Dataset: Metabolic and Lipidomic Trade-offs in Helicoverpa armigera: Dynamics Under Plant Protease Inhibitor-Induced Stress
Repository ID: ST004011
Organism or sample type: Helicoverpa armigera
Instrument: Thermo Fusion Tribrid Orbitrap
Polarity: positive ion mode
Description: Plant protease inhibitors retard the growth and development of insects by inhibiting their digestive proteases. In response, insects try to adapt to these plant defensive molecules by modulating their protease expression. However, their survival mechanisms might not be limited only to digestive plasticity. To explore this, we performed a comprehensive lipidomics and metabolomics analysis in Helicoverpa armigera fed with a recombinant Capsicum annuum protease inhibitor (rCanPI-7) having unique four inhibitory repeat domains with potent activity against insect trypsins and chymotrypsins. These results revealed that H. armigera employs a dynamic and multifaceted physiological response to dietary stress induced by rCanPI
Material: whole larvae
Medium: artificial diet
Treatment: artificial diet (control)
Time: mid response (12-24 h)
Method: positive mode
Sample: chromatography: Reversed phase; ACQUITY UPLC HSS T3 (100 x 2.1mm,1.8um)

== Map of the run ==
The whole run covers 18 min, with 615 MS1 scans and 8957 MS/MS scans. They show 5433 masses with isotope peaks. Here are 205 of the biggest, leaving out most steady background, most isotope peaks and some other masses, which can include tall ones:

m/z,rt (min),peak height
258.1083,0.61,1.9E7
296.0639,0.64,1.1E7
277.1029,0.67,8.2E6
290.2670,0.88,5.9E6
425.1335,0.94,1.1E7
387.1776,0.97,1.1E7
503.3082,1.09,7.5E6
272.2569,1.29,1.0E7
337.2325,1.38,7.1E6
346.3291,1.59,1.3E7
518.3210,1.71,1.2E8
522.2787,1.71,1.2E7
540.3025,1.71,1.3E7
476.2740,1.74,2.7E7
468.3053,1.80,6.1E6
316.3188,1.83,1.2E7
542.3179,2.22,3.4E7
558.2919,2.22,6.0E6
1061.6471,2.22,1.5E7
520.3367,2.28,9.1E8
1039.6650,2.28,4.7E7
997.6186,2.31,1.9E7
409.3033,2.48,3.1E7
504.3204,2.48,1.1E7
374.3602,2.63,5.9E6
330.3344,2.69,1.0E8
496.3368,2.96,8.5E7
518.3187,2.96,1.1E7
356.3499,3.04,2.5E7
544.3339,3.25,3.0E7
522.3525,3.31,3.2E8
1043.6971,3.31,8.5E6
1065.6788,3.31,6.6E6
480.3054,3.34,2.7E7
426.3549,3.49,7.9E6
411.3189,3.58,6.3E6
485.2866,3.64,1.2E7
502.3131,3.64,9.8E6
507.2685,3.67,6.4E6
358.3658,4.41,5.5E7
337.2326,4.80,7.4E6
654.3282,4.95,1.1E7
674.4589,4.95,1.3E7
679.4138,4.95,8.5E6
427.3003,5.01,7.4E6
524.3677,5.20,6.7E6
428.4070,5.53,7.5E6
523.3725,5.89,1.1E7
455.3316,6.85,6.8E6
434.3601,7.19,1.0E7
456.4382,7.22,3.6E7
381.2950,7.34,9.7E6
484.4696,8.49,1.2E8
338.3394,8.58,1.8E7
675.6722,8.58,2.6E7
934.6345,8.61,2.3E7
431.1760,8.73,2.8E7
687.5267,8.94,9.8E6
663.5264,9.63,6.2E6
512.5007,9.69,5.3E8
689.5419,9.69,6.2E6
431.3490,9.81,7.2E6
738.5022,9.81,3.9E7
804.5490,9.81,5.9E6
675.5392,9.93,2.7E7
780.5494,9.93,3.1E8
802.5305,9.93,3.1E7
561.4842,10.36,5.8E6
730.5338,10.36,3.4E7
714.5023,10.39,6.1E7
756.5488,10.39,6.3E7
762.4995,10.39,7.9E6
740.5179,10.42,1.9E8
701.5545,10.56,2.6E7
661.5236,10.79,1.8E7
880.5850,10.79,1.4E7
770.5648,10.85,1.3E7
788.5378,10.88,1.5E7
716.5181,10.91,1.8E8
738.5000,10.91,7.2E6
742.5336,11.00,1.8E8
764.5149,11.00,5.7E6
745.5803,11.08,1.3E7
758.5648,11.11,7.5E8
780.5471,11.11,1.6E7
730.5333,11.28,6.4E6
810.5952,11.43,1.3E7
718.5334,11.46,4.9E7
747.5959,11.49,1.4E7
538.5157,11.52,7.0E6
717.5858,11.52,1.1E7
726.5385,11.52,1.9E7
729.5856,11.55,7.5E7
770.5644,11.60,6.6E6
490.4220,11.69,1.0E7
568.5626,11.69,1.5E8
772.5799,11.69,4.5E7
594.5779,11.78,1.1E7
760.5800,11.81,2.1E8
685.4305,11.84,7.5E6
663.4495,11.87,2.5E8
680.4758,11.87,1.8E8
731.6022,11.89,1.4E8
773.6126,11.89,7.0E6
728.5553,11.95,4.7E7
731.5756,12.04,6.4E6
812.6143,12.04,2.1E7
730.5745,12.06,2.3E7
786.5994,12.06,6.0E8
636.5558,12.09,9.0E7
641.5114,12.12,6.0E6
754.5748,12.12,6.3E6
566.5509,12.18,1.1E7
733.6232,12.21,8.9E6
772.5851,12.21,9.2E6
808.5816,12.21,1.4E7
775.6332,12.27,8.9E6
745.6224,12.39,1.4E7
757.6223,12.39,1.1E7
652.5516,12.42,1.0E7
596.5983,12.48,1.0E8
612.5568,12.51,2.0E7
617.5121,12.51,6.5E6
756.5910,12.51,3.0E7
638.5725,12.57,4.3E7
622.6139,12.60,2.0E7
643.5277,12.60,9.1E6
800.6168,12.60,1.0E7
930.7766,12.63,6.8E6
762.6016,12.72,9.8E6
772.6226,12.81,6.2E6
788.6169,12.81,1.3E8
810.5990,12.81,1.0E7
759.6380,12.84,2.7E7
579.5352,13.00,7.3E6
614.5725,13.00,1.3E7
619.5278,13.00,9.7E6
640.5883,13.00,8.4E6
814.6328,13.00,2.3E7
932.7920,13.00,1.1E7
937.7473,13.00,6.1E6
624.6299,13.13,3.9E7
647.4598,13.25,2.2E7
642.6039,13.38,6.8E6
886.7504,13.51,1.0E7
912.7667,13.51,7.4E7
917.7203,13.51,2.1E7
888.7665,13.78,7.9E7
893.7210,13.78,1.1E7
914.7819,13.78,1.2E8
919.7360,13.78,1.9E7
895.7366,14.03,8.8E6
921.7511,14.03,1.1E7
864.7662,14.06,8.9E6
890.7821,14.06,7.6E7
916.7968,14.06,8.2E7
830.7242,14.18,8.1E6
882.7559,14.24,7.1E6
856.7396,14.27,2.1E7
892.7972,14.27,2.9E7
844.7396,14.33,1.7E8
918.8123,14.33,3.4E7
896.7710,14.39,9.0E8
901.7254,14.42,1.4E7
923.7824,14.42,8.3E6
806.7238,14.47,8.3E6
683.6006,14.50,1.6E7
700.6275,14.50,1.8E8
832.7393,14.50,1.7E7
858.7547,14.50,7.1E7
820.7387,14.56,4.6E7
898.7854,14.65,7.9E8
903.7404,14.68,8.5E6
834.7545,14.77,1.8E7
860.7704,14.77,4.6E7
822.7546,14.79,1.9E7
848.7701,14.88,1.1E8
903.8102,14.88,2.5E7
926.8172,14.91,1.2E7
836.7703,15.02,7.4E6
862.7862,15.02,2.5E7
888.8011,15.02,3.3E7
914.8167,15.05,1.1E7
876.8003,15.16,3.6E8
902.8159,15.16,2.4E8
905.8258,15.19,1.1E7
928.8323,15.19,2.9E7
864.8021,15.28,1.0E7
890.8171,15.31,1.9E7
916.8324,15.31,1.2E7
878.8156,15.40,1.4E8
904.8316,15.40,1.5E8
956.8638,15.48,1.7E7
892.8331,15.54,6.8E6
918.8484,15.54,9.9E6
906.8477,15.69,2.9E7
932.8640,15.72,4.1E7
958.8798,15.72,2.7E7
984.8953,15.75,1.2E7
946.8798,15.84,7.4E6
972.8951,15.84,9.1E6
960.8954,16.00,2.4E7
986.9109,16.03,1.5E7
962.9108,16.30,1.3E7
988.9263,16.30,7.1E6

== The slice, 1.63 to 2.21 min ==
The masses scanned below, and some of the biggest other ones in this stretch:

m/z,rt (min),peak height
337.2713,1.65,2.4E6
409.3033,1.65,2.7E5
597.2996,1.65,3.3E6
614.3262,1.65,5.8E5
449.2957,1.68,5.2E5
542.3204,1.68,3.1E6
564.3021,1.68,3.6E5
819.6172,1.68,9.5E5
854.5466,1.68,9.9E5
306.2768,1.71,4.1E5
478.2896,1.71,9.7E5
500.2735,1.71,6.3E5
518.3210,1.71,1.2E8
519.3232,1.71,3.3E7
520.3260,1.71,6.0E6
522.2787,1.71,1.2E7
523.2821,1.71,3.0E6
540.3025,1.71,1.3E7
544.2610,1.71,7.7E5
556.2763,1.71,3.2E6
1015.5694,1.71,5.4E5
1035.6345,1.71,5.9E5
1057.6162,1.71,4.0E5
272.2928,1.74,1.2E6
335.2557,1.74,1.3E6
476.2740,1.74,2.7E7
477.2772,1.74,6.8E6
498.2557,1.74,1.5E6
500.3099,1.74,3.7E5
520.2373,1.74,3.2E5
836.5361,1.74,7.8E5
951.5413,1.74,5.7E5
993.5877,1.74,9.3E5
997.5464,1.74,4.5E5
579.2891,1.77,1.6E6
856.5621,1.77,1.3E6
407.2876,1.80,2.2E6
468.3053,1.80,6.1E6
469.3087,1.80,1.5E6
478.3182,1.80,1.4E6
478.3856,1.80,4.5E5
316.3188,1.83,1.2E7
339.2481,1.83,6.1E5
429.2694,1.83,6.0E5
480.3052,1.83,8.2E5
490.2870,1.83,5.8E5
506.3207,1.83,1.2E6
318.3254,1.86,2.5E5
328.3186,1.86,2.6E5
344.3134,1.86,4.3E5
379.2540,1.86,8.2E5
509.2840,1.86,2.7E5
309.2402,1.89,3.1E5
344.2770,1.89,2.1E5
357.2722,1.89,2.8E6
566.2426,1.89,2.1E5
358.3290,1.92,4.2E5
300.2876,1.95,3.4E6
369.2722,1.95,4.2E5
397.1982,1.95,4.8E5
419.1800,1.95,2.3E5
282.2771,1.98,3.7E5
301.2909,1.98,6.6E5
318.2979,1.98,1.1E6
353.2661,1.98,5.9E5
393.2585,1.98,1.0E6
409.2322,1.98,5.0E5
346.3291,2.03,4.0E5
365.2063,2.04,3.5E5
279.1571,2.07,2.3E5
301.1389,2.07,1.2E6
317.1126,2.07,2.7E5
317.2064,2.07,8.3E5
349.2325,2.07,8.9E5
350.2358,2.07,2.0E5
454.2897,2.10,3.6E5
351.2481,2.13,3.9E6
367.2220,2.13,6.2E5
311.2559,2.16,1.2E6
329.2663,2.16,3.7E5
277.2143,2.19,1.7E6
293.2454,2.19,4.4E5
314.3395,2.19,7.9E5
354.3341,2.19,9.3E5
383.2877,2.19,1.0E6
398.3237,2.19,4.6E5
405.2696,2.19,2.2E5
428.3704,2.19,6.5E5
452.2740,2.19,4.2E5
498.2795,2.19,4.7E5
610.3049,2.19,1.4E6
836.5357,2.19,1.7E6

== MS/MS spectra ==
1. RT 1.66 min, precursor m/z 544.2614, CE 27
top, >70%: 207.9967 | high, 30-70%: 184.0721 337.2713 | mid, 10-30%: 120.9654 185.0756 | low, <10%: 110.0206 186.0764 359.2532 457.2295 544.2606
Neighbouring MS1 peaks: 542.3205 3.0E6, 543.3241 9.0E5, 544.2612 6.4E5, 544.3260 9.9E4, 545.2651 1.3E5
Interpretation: Best ion formula, uncertain: C24H44NNaO9P+. Another ion of the same compound would help confirm this.
Peaks:
- 544.2606 precursor
- 207.9967 C3H8NNaO6P+
- 110.0206 C3H5NNaO2+

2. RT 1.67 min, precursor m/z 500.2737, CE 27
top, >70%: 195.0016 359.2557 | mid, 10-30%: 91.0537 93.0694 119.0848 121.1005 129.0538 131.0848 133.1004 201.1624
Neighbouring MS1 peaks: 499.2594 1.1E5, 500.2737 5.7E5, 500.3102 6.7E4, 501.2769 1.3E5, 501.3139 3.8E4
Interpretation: Lipid: LPE 20:5 (C25H42NO7P, [M+H]+).
Peaks:
- 359.2557 C23H35O3+
- 201.1624 C15H21+
- 133.1004 C10H13+
- 131.0848 C10H11+
- 129.0538 C6H9O3+
- 121.1005 C9H13+
- 119.0848 C9H11+
- 93.0694 C7H9+
- 91.0537 C7H7+

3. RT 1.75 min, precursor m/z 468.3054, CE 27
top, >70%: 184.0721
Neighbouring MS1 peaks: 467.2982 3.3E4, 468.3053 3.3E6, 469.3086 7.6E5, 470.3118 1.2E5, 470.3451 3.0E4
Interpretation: The ion is C22H47NO7P+. Class: Glycerophospholipids.
Peaks:
- 184.0721 C5H15NO4P+

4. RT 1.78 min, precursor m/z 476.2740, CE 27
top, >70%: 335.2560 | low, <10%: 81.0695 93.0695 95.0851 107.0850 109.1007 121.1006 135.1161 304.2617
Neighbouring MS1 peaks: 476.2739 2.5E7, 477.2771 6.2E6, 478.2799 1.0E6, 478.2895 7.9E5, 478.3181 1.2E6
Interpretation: Lipid: LPE 18:3 (C23H42NO7P, [M+H]+).
Peaks:
- 335.2560 C21H35O3+
- 95.0851 C7H11+
- 81.0695 C6H9+

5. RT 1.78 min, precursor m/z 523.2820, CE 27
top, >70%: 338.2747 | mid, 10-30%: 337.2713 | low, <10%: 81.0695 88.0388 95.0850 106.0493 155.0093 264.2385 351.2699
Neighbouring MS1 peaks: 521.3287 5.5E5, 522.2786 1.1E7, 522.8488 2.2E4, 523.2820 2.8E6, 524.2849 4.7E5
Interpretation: The ion is C26H45NaO7P+. Another ion of the same compound would help confirm this.

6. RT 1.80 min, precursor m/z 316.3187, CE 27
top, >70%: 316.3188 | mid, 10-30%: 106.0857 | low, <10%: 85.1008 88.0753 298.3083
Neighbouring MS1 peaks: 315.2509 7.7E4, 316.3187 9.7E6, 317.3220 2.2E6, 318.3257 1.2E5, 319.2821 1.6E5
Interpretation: The ion is C19H42NO2+.
Peaks:
- 316.3188 precursor
- 298.3083 C19H40NO+ (loss of H2O)
- 85.1008 C6H13+

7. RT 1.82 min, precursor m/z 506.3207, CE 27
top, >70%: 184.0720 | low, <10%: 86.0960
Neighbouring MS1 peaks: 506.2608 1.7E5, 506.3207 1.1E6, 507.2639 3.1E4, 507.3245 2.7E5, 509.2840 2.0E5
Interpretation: Ranked ion formulas (unconfirmed): C27H44N3O6+, score 0.40; C32H44NO4+, score 0.23.

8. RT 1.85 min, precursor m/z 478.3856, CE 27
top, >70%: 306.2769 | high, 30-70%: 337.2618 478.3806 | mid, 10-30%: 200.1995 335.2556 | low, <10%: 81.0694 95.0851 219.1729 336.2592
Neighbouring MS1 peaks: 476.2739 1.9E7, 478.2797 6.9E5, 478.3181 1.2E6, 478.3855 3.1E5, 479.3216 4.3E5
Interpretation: Ranked ion formulas (unconfirmed): C29H52NO4+, score 0.44. The spectrum may be mixed.

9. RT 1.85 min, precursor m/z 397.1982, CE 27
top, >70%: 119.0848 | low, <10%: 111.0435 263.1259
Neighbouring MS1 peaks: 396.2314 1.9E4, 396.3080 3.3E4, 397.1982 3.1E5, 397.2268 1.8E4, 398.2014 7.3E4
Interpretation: The ion is C24H29O5+.
Peaks:
- 119.0848 C9H11+
Chance of each structure for C24H30O6 [M+H-H2O]+:
- Dimethyldibenzylidene sorbitol, Cc1ccc(C2OC3COC(c4ccc(C)c(C)c4)OC3C(C(O)CO)O2)cc1C (0.21)
- Cc1ccc(C)c(C2OC3COC(c4cc(C)ccc4C)OC3C(C(O)CO)O2)c1 (0.07)
- none of these (0.72)

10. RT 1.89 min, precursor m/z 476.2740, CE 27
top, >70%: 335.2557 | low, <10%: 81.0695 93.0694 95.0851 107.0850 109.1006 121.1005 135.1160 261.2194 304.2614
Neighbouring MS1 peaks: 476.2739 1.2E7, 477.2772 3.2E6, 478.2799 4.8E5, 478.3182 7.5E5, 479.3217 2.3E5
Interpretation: Fragments are those of a lysophosphatidylethanolamine. Mass fits LPE 18:3, C23H42NO7P, as [M+H]+. Double-bond position and branching are not determined.
Peaks:
- 335.2557 C21H35O3+
- 304.2614 C20H34NO+
- 95.0851 C7H11+
- 81.0695 C6H9+

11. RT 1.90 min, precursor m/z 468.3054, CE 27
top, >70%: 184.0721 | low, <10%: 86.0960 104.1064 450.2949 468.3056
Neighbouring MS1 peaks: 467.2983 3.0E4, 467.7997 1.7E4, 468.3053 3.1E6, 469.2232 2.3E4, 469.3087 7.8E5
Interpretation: Fragments are those of a lysophosphatidylcholine. Mass fits LPC 14:0, C22H46NO7P, as [M+H]+.
Peaks:
- 468.3056 precursor
- 184.0721 C5H15NO4P+
- 104.1064 C5H14NO+

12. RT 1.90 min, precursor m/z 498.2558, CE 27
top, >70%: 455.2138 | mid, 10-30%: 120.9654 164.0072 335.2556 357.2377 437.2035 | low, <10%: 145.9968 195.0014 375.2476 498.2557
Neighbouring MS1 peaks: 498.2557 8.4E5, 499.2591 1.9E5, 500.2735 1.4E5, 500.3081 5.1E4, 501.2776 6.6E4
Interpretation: Comes out with scan 4, and the two masses fit one molecule, C23H42NO7P, as [M+H]+ there and [M+Na]+ here. Lipid LPE 18:3 (C23H42NO7P, [M+Na]+); chains and positions are not fixed. Another ion of the same compound would help confirm this.
Peaks:
- 498.2557 precursor
- 455.2138 C21H37NaO7P+ (loss of C2H5N)
- 437.2035 C21H35NaO6P+ (loss of C2H7NO)
- 357.2377 C21H34NaO3+
- 195.0014 C3H9NaO6P+
- 164.0072 C2H8NNaO4P+

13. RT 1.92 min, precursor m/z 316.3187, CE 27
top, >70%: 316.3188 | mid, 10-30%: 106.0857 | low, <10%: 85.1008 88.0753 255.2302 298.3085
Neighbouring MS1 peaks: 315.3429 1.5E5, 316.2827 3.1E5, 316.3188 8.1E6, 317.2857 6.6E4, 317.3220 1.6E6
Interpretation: The ion is C19H42NO2+.
Peaks:
- 316.3188 precursor
- 298.3085 C19H40NO+ (loss of H2O)
- 85.1008 C6H13+

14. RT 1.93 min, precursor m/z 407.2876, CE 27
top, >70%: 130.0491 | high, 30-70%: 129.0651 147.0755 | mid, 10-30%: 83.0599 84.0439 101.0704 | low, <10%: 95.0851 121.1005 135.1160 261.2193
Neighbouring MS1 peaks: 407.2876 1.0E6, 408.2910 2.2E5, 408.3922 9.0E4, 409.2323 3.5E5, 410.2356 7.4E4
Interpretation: C23H38N2O4, seen as [M+H]+: FA 18:3 amide of glutamine. (N-acyl amide).
Peaks:
- 261.2193 C18H29O+
- 147.0755 C5H11N2O3+
- 135.1160 C10H15+
- 130.0491 C5H8NO3+
- 129.0651 C5H9N2O2+
- 121.1005 C9H13+
- 101.0704 C4H9N2O+
- 95.0851 C7H11+
- 84.0439 C4H6NO+
- 83.0599 C4H7N2+

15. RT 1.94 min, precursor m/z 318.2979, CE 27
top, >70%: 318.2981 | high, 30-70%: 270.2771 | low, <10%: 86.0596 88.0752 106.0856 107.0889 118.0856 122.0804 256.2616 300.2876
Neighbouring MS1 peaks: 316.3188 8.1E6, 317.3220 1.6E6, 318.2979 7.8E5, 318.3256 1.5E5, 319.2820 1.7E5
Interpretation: The ion is C18H40NO3+.
Peaks:
- 318.2981 precursor
- 300.2876 C18H38NO2+ (loss of H2O)
- 270.2771 C17H36NO+ (loss of CH4O2)
- 256.2616 C16H34NO+ (loss of C2H6O2)
- 122.0804 C4H12NO3+
- 118.0856 C5H12NO2+
- 106.0856 C4H12NO2+
- 88.0752 C4H10NO+
Chance of each structure for C18H39NO3 [M+H]+:
- N,N-bis(2-hydroxyethyl)tetradecan-1-amine oxide, CCCCCCCCCCCCCC[N+]([O-])(CCO)CCO (0.27)
- none of these (0.73)

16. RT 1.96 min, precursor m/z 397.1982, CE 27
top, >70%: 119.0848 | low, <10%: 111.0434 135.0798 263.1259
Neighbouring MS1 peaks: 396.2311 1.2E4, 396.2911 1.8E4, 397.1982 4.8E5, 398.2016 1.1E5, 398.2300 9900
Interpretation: The ion is C24H29O5+.
Peaks:
- 119.0848 C9H11+
Chance of each structure for C24H30O6 [M+H-H2O]+:
- Dimethyldibenzylidene sorbitol, Cc1ccc(C2OC3COC(c4ccc(C)c(C)c4)OC3C(C(O)CO)O2)cc1C (0.21)
- Cc1ccc(C)c(C2OC3COC(c4cc(C)ccc4C)OC3C(C(O)CO)O2)c1 (0.07)
- none of these (0.72)

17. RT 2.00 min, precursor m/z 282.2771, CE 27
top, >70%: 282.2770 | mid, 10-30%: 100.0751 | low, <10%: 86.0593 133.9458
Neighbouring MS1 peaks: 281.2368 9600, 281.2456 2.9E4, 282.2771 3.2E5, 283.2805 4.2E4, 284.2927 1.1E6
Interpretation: The ion is C18H36NO+.
Peaks:
- 282.2770 precursor
- 100.0751 C5H10NO+
- 86.0593 C4H8NO+

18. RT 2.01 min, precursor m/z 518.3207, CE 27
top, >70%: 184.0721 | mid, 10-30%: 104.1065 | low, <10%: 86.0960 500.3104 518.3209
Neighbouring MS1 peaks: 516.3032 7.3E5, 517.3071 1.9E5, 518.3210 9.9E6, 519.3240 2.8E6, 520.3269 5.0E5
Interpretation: C26H49NO7P+; most likely C26H48NO7P as [M+H]+. No structure assigned. Class: Glycerophospholipids.
Peaks:
- 518.3209 precursor
- 500.3104 C26H47NO6P+ (loss of H2O)
- 184.0721 C5H15NO4P+
- 104.1065 C5H14NO+

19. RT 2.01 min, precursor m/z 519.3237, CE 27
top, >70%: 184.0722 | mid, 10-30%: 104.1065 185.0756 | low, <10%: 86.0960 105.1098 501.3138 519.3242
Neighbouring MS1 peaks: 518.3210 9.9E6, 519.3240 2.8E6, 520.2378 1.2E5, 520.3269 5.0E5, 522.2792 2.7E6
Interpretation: Probably LPC 18:3, C26H48NO7P, as [M+H]+. The selected precursor is its M+1 isotope peak.

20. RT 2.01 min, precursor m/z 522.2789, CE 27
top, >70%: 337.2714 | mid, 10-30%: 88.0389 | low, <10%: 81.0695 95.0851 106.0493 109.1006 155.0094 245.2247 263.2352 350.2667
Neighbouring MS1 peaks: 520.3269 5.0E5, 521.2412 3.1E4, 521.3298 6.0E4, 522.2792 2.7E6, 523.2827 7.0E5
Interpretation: A weak lead: LPS 18:2, C24H44NO9P, [M+H]+. A better scan would help confirm this.
Peaks:
- 350.2667 C21H36NO3+
- 337.2714 C21H37O3+
- 263.2352 C18H31O+
- 155.0094 C3H8O5P+
- 106.0493 C3H8NO3+
- 88.0389 C3H6NO2+

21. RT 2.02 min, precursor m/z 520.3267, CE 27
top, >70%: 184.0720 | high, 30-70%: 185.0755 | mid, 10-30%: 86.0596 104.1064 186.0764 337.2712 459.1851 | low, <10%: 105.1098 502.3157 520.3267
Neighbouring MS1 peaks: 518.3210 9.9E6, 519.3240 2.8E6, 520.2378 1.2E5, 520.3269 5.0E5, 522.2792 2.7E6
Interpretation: By mass alone: 104.1064 C5H14NO+, 86.0596 C4H8NO+. Commonly read as 104.1064 (choline), though other structures fit.

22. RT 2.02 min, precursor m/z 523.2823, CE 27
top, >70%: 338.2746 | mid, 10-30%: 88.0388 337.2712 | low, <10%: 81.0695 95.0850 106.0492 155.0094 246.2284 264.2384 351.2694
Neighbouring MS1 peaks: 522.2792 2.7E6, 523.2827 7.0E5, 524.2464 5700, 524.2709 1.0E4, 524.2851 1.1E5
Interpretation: Best ion formula, uncertain: C26H45NaO7P+. Another ion of the same compound would help confirm this.

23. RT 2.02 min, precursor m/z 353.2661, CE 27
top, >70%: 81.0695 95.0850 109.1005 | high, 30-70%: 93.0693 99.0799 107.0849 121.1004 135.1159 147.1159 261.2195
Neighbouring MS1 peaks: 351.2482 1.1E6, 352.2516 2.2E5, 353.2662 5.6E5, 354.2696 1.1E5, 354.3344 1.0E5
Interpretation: Best ion formula, uncertain: C21H37O4+.
Peaks:
- 261.2195 C18H29O+ (loss of C3H8O3)
- 147.1159 C11H15+
- 135.1159 C10H15+
- 121.1004 C9H13+
- 109.1005 C8H13+
- 107.0849 C8H11+
- 99.0799 C6H11O+
- 95.0850 C7H11+
- 93.0693 C7H9+
- 81.0695 C6H9+

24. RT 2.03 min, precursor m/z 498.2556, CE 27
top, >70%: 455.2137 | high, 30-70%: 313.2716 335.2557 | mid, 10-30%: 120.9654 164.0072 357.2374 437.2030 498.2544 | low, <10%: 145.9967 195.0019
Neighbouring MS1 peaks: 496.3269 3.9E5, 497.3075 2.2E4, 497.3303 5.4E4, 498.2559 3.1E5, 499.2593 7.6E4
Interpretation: This mass peaks at the same time as that of scan 4, and the two masses fit one molecule, C23H42NO7P, as [M+H]+ there and [M+Na]+ here. So this ion is probably C23H42NNaO7P+.
Peaks:
- 498.2544 precursor
- 455.2137 C21H37NaO7P+ (loss of C2H5N)
- 437.2030 C21H35NaO6P+ (loss of C2H7NO)
- 357.2374 C21H34NaO3+
- 313.2716 C19H37O3+
- 195.0019 C3H9NaO6P+
- 164.0072 C2H8NNaO4P+

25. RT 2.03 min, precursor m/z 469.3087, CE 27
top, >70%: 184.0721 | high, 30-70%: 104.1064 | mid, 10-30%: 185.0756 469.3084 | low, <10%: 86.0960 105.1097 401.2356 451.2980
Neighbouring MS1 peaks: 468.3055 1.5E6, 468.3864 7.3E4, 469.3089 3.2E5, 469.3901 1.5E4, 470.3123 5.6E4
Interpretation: The ion is C22H47NO7P+. Class: Glycerophospholipids. The selected precursor is its M+1 isotope peak.

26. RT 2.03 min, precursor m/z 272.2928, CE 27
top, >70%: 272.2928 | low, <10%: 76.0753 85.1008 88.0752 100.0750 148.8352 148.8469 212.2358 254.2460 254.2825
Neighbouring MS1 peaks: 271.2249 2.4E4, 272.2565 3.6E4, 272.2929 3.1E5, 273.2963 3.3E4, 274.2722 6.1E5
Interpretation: Best ion formula, uncertain: C17H38NO+.
Peaks:
- 272.2928 precursor
- 254.2825 C17H36N+ (loss of H2O)
- 212.2358 C14H30N+ (loss of C3H8O)
- 88.0752 C4H10NO+
- 85.1008 C6H13+
- 76.0753 C3H10NO+

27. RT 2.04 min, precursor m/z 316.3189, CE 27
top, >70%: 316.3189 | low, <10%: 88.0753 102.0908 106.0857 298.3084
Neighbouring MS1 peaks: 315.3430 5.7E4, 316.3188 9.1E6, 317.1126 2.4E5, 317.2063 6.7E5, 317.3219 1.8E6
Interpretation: The ion is C19H42NO2+.
Peaks:
- 316.3189 precursor
- 298.3084 C19H40NO+ (loss of H2O)

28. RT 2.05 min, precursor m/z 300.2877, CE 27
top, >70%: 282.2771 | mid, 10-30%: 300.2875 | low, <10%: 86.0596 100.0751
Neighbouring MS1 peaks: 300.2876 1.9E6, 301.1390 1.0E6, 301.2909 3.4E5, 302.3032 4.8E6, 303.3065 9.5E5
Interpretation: A weak lead: SPB 18:1;O2, C18H37NO2, [M+H]+.
Peaks:
- 300.2875 precursor
- 282.2771 C18H36NO+ (loss of H2O)
- 100.0751 C5H10NO+

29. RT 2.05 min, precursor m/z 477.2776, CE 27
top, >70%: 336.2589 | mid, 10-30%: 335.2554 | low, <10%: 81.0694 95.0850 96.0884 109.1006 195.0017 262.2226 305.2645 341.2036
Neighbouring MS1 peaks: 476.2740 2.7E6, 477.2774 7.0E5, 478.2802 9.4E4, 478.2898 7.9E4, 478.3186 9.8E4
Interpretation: The ion is C23H43NO7P+. Class: Glycerophospholipids. The selected precursor is its M+1 isotope peak.

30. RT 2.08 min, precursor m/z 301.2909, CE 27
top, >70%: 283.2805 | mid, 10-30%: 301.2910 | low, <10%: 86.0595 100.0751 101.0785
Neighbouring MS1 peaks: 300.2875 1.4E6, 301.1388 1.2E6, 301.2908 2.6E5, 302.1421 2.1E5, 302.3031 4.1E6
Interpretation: The ion is C18H38NO2+. The selected precursor is its M+1 isotope peak. The spectrum may be mixed.

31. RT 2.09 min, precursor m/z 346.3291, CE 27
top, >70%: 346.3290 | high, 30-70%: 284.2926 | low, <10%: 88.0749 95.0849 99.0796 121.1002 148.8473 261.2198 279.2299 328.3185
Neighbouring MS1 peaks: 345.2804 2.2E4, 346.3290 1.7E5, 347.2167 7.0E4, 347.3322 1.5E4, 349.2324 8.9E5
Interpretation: Tentatively 2-[2-(2-hydroxyethoxy)ethyl-tetradecylamino]ethanol, CCCCCCCCCCCCCCN(CCO)CCOCCO or a related isomer (C20H43NO3, [M+H]+). Class: Organonitrogen compounds.
Peaks:
- 346.3290 precursor
- 328.3185 C20H42NO2+ (loss of H2O)
- 284.2926 C18H38NO+ (loss of C2H6O2)
- 121.1002 C9H13+
- 99.0796 C6H11O+
- 95.0849 C7H11+
- 88.0749 C4H10NO+

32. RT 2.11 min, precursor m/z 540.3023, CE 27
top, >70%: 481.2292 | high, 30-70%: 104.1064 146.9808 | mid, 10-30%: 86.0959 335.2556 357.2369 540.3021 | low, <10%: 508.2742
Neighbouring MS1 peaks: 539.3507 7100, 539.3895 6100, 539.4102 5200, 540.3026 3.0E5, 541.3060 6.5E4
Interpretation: Comes out with scan 18, and the two masses fit one molecule, C26H48NO7P, as [M+H]+ there and [M+Na]+ here. The ion is then C26H48NNaO7P+.
Peaks:
- 540.3021 precursor
- 481.2292 C23H39NaO7P+ (loss of C3H9N)
- 146.9808 C2H5NaO4P+
- 104.1064 C5H14NO+
- 86.0959 C5H12N+

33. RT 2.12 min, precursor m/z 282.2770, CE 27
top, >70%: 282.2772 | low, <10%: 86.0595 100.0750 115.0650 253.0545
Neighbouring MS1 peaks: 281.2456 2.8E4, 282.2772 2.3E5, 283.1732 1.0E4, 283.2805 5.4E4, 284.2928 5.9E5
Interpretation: Appears at about the same time as scan 28, and together they fit one molecule, C18H37NO2, as [M+H]+ there and [M+H-H2O]+ here. That would make the ion C18H36NO+.
Peaks:
- 282.2772 precursor
- 100.0750 C5H10NO+
- 86.0595 C4H8NO+

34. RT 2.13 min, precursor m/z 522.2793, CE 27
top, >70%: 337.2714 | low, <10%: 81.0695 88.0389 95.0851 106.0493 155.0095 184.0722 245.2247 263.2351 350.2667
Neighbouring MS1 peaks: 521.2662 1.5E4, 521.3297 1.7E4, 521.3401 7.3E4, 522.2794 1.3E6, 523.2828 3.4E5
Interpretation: Best ion formula, uncertain: C24H45NO9P+. Class: Glycerophospholipids. A better scan would help confirm this.
Peaks:
- 350.2667 C21H36NO3+
- 337.2714 C21H37O3+
- 263.2351 C18H31O+
- 184.0722 C5H15NO4P+
- 155.0095 C3H8O5P+
- 106.0493 C3H8NO3+
- 95.0851 C7H11+
- 88.0389 C3H6NO2+

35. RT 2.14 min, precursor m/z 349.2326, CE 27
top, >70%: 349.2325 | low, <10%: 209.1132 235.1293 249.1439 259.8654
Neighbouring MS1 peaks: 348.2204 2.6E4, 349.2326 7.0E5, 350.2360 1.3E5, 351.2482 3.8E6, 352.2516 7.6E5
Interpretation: Best ion formula, uncertain: C19H34NaO4+.
Peaks:
- 349.2325 precursor
- 249.1439 C13H22NaO3+
- 235.1293 C12H20NaO3+
- 209.1132 C10H18NaO3+

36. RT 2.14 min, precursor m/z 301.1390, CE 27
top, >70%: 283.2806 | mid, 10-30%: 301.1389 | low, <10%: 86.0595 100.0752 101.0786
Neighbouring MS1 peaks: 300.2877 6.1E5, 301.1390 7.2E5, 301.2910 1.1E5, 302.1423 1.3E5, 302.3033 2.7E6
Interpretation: The ion is C16H22NaO4+. Another ion of the same compound would help confirm this. Some main peaks are unassigned, so the spectrum may be mixed.

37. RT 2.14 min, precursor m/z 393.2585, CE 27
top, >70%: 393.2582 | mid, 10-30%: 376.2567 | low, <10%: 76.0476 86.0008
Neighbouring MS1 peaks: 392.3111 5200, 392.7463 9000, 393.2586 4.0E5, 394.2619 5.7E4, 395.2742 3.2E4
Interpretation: A weak lead: MG 18:2;O, C21H38O5, [M+Na]+. Another ion of the same compound would help confirm this.

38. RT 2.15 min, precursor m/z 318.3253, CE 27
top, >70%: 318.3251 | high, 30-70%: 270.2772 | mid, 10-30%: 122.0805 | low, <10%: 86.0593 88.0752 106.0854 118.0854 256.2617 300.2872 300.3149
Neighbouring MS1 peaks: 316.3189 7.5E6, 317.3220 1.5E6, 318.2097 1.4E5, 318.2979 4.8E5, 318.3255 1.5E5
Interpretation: By mass alone: 118.0854 C5H12NO2+, 88.0752 C4H10NO+. The spectrum may be mixed.

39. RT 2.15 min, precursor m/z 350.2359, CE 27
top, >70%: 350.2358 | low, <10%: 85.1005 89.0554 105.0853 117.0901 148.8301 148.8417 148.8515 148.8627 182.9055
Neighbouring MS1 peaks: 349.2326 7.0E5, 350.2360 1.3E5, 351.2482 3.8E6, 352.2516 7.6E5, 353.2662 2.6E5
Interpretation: Best ion formula, uncertain: C19H34NaO4+. The selected precursor is its M+1 isotope peak.

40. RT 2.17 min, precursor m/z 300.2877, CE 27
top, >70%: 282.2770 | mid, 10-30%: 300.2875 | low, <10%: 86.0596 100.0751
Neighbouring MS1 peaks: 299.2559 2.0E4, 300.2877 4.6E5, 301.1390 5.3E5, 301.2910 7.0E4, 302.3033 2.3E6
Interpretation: A weak lead: SPB 18:1;O2, C18H37NO2, [M+H]+.
Peaks:
- 300.2875 precursor
- 282.2770 C18H36NO+ (loss of H2O)
- 100.0751 C5H10NO+

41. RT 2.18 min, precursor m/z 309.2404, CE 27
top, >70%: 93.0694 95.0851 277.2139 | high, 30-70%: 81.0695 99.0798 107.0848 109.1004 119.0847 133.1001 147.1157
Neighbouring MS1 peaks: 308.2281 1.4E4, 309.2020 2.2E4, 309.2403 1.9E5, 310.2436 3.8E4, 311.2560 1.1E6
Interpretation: Probably FA 18:3;O methyl ester, C19H32O3, as [M+H]+.
Peaks:
- 277.2139 C18H29O2+ (loss of CH4O)
- 147.1157 C11H15+
- 133.1001 C10H13+
- 119.0847 C9H11+
- 109.1004 C8H13+
- 107.0848 C8H11+
- 99.0798 C6H11O+
- 95.0851 C7H11+
- 93.0694 C7H9+
- 81.0695 C6H9+

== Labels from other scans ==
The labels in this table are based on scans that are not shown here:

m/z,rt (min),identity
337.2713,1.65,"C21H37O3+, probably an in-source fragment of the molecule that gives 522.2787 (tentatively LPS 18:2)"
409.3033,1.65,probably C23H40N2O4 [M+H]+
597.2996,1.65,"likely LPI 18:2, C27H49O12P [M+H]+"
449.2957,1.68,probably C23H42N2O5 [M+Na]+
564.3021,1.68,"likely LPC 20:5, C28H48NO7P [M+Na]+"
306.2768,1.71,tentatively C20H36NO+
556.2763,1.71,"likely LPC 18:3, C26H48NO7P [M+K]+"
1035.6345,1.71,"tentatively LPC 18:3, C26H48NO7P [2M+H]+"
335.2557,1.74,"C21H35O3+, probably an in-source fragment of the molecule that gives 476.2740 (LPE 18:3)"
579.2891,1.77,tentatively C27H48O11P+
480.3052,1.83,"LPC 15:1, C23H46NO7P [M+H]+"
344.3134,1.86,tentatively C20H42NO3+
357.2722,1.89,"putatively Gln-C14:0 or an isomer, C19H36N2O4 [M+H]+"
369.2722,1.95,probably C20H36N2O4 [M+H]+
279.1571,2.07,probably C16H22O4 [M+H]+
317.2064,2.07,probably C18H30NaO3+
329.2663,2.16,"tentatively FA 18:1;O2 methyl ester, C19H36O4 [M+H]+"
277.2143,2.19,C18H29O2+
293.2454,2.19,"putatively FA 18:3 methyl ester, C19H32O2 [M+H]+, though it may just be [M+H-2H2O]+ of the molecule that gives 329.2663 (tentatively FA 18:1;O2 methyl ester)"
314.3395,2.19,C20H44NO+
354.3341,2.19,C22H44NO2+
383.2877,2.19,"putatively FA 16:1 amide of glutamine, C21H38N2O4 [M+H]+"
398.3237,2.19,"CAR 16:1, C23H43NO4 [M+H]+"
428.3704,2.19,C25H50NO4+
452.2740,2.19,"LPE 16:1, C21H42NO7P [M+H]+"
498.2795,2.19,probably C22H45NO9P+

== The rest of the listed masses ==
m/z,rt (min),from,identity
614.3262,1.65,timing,probably [M+NH4]+ of the molecule that gives 597.2996 (likely LPI 18:2)
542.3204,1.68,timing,probably [M+H]+ of the molecule that gives 564.3021 (likely LPC 20:5)
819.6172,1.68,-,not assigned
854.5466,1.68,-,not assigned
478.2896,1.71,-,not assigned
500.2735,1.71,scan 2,"LPE 20:5, C25H42NO7P [M+H]+"
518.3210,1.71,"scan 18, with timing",probably [M+H]+ of the molecule that gives 556.2763 (likely LPC 18:3)
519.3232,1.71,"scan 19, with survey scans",probably an isotope peak of 518.3210
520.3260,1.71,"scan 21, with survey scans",probably an isotope peak of 518.3210
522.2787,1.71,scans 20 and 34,"tentatively LPS 18:2, C24H44NO9P [M+H]+"
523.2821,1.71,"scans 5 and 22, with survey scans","probably an isotope peak of 522.2787, and not the ion that its scan alone suggests"
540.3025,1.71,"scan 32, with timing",probably [M+Na]+ of the molecule that gives 556.2763 (likely LPC 18:3)
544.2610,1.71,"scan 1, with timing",probably [M+Na]+ of the molecule that gives 522.2787 (tentatively LPS 18:2)
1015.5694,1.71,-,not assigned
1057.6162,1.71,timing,probably [2M+Na]+ of the molecule that gives 556.2763 (likely LPC 18:3)
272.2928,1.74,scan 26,tentatively C17H38NO+
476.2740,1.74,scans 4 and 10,"LPE 18:3, C23H42NO7P [M+H]+"
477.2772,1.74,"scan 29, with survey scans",probably an isotope peak of 476.2740
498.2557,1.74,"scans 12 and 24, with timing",probably [M+Na]+ of the molecule that gives 476.2740 (LPE 18:3)
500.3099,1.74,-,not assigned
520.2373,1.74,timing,probably [M+2Na-H]+ of the molecule that gives 476.2740 (LPE 18:3)
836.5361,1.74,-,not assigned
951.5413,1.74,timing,probably [2M+H]+ of the molecule that gives 476.2740 (LPE 18:3)
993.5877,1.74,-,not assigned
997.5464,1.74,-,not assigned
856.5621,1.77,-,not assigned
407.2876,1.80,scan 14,"putatively FA 18:3 amide of glutamine, C23H38N2O4 [M+H]+"
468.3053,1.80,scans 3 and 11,"LPC 14:0, C22H46NO7P [M+H]+"
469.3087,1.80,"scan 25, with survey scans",probably an isotope peak of 468.3053
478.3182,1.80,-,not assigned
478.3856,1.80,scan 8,not assigned
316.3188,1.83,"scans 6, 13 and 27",C19H42NO2+
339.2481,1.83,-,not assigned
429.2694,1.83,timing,probably [M+Na]+ of the molecule that gives 407.2876 (putatively FA 18:3 amide of glutamine)
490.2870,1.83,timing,probably [M+Na]+ of the molecule that gives 468.3053 (LPC 14:0)
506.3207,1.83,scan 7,not assigned
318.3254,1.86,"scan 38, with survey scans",probably an isotope peak of 316.3188
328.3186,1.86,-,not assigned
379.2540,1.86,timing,probably [M+Na]+ of the molecule that gives 357.2722 (putatively Gln-C14:0 or an isomer)
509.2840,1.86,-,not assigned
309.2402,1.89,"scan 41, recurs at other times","likely FA 18:3;O methyl ester, C19H32O3 [M+H]+ (perhaps background, or a peak's tail)"
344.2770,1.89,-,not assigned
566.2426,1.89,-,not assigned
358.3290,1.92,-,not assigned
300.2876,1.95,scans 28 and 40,"tentatively SPB 18:1;O2, C18H37NO2 [M+H]+"
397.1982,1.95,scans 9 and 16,C24H29O5+
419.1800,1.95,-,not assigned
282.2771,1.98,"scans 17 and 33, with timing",probably [M+H-H2O]+ of the molecule that gives 300.2876 (tentatively SPB 18:1;O2)
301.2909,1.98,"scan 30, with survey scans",probably an isotope peak of 300.2876
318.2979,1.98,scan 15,C18H40NO3+
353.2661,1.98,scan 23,tentatively C21H37O4+
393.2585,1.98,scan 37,"tentatively MG 18:2;O, C21H38O5 [M+Na]+"
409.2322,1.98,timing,probably [M+K]+ of the molecule that gives 393.2585 (tentatively MG 18:2;O)
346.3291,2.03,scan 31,"tentatively 2-[2-(2-hydroxyethoxy)ethyl-tetradecylamino]ethanol or an isomer, C20H43NO3 [M+H]+, usually a lab contaminant"
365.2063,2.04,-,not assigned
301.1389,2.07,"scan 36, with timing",probably [M+Na]+ of the molecule that gives 279.1571 (C16H22O4)
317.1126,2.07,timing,probably [M+K]+ of the molecule that gives 279.1571 (C16H22O4)
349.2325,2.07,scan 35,tentatively C19H34NaO4+
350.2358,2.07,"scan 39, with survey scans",probably an isotope peak of 349.2325
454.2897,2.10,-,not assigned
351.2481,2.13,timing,probably [M+Na]+ of the molecule that gives 329.2663 (tentatively FA 18:1;O2 methyl ester)
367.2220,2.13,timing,probably [M+K]+ of the molecule that gives 329.2663 (tentatively FA 18:1;O2 methyl ester)
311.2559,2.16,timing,probably [M+H-H2O]+ of the molecule that gives 329.2663 (tentatively FA 18:1;O2 methyl ester)
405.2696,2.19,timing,probably [M+Na]+ of the molecule that gives 383.2877 (putatively FA 16:1 amide of glutamine)
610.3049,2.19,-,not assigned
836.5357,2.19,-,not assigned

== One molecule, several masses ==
- At 1.65 min, 2 masses probably come from one molecule, likely LPI 18:2 (C27H49O12P): 597.2996 [M+H]+ and 614.3262 [M+NH4]+.
- At 1.68 min, 2 masses probably come from one molecule, likely LPC 20:5 (C28H48NO7P): 564.3021 [M+Na]+ and 542.3204 [M+H]+.
- At 1.71 min, 4 masses probably come from one molecule, likely LPC 18:3 (C26H48NO7P): 556.2763 [M+K]+, 518.3210 [M+H]+, 540.3025 [M+Na]+ and 1057.6162 [2M+Na]+.
- At 1.71 min, 3 masses probably come from one molecule, tentatively LPS 18:2 (C24H44NO9P): 522.2787 [M+H]+, 544.2610 [M+Na]+ and 337.2713 fragment.
- At 1.74 min, 5 masses probably come from one molecule, LPE 18:3 (C23H42NO7P): 476.2740 [M+H]+, 498.2557 [M+Na]+, 520.2373 [M+2Na-H]+, 951.5413 [2M+H]+ and 335.2557 fragment.
- At 1.80 min, 2 masses probably come from one molecule, LPC 14:0 (C22H46NO7P): 468.3053 [M+H]+ and 490.2870 [M+Na]+.
- At 1.80 min, 2 masses probably come from one molecule, putatively FA 18:3 amide of glutamine (C23H38N2O4): 407.2876 [M+H]+ and 429.2694 [M+Na]+.
- At 1.89 min, 2 masses probably come from one molecule, putatively Gln-C14:0 or an isomer (C19H36N2O4): 357.2722 [M+H]+ and 379.2540 [M+Na]+.
- At 1.95 min, 2 masses probably come from one molecule, tentatively SPB 18:1;O2 (C18H37NO2): 300.2876 [M+H]+ and 282.2771 [M+H-H2O]+.
- At 1.98 min, 2 masses probably come from one molecule, tentatively MG 18:2;O (C21H38O5): 393.2585 [M+Na]+ and 409.2322 [M+K]+.
- At 2.07 min, 3 masses probably come from one molecule, C16H22O4: 279.1571 [M+H]+, 301.1389 [M+Na]+ and 317.1126 [M+K]+.
- At 2.16 min, 4 masses probably come from one molecule, tentatively FA 18:1;O2 methyl ester (C19H36O4): 329.2663 [M+H]+, 351.2481 [M+Na]+, 367.2220 [M+K]+ and 311.2559 [M+H-H2O]+.
- At 2.19 min, 2 masses probably come from one molecule, putatively FA 16:1 amide of glutamine (C21H38N2O4): 383.2877 [M+H]+ and 405.2696 [M+Na]+.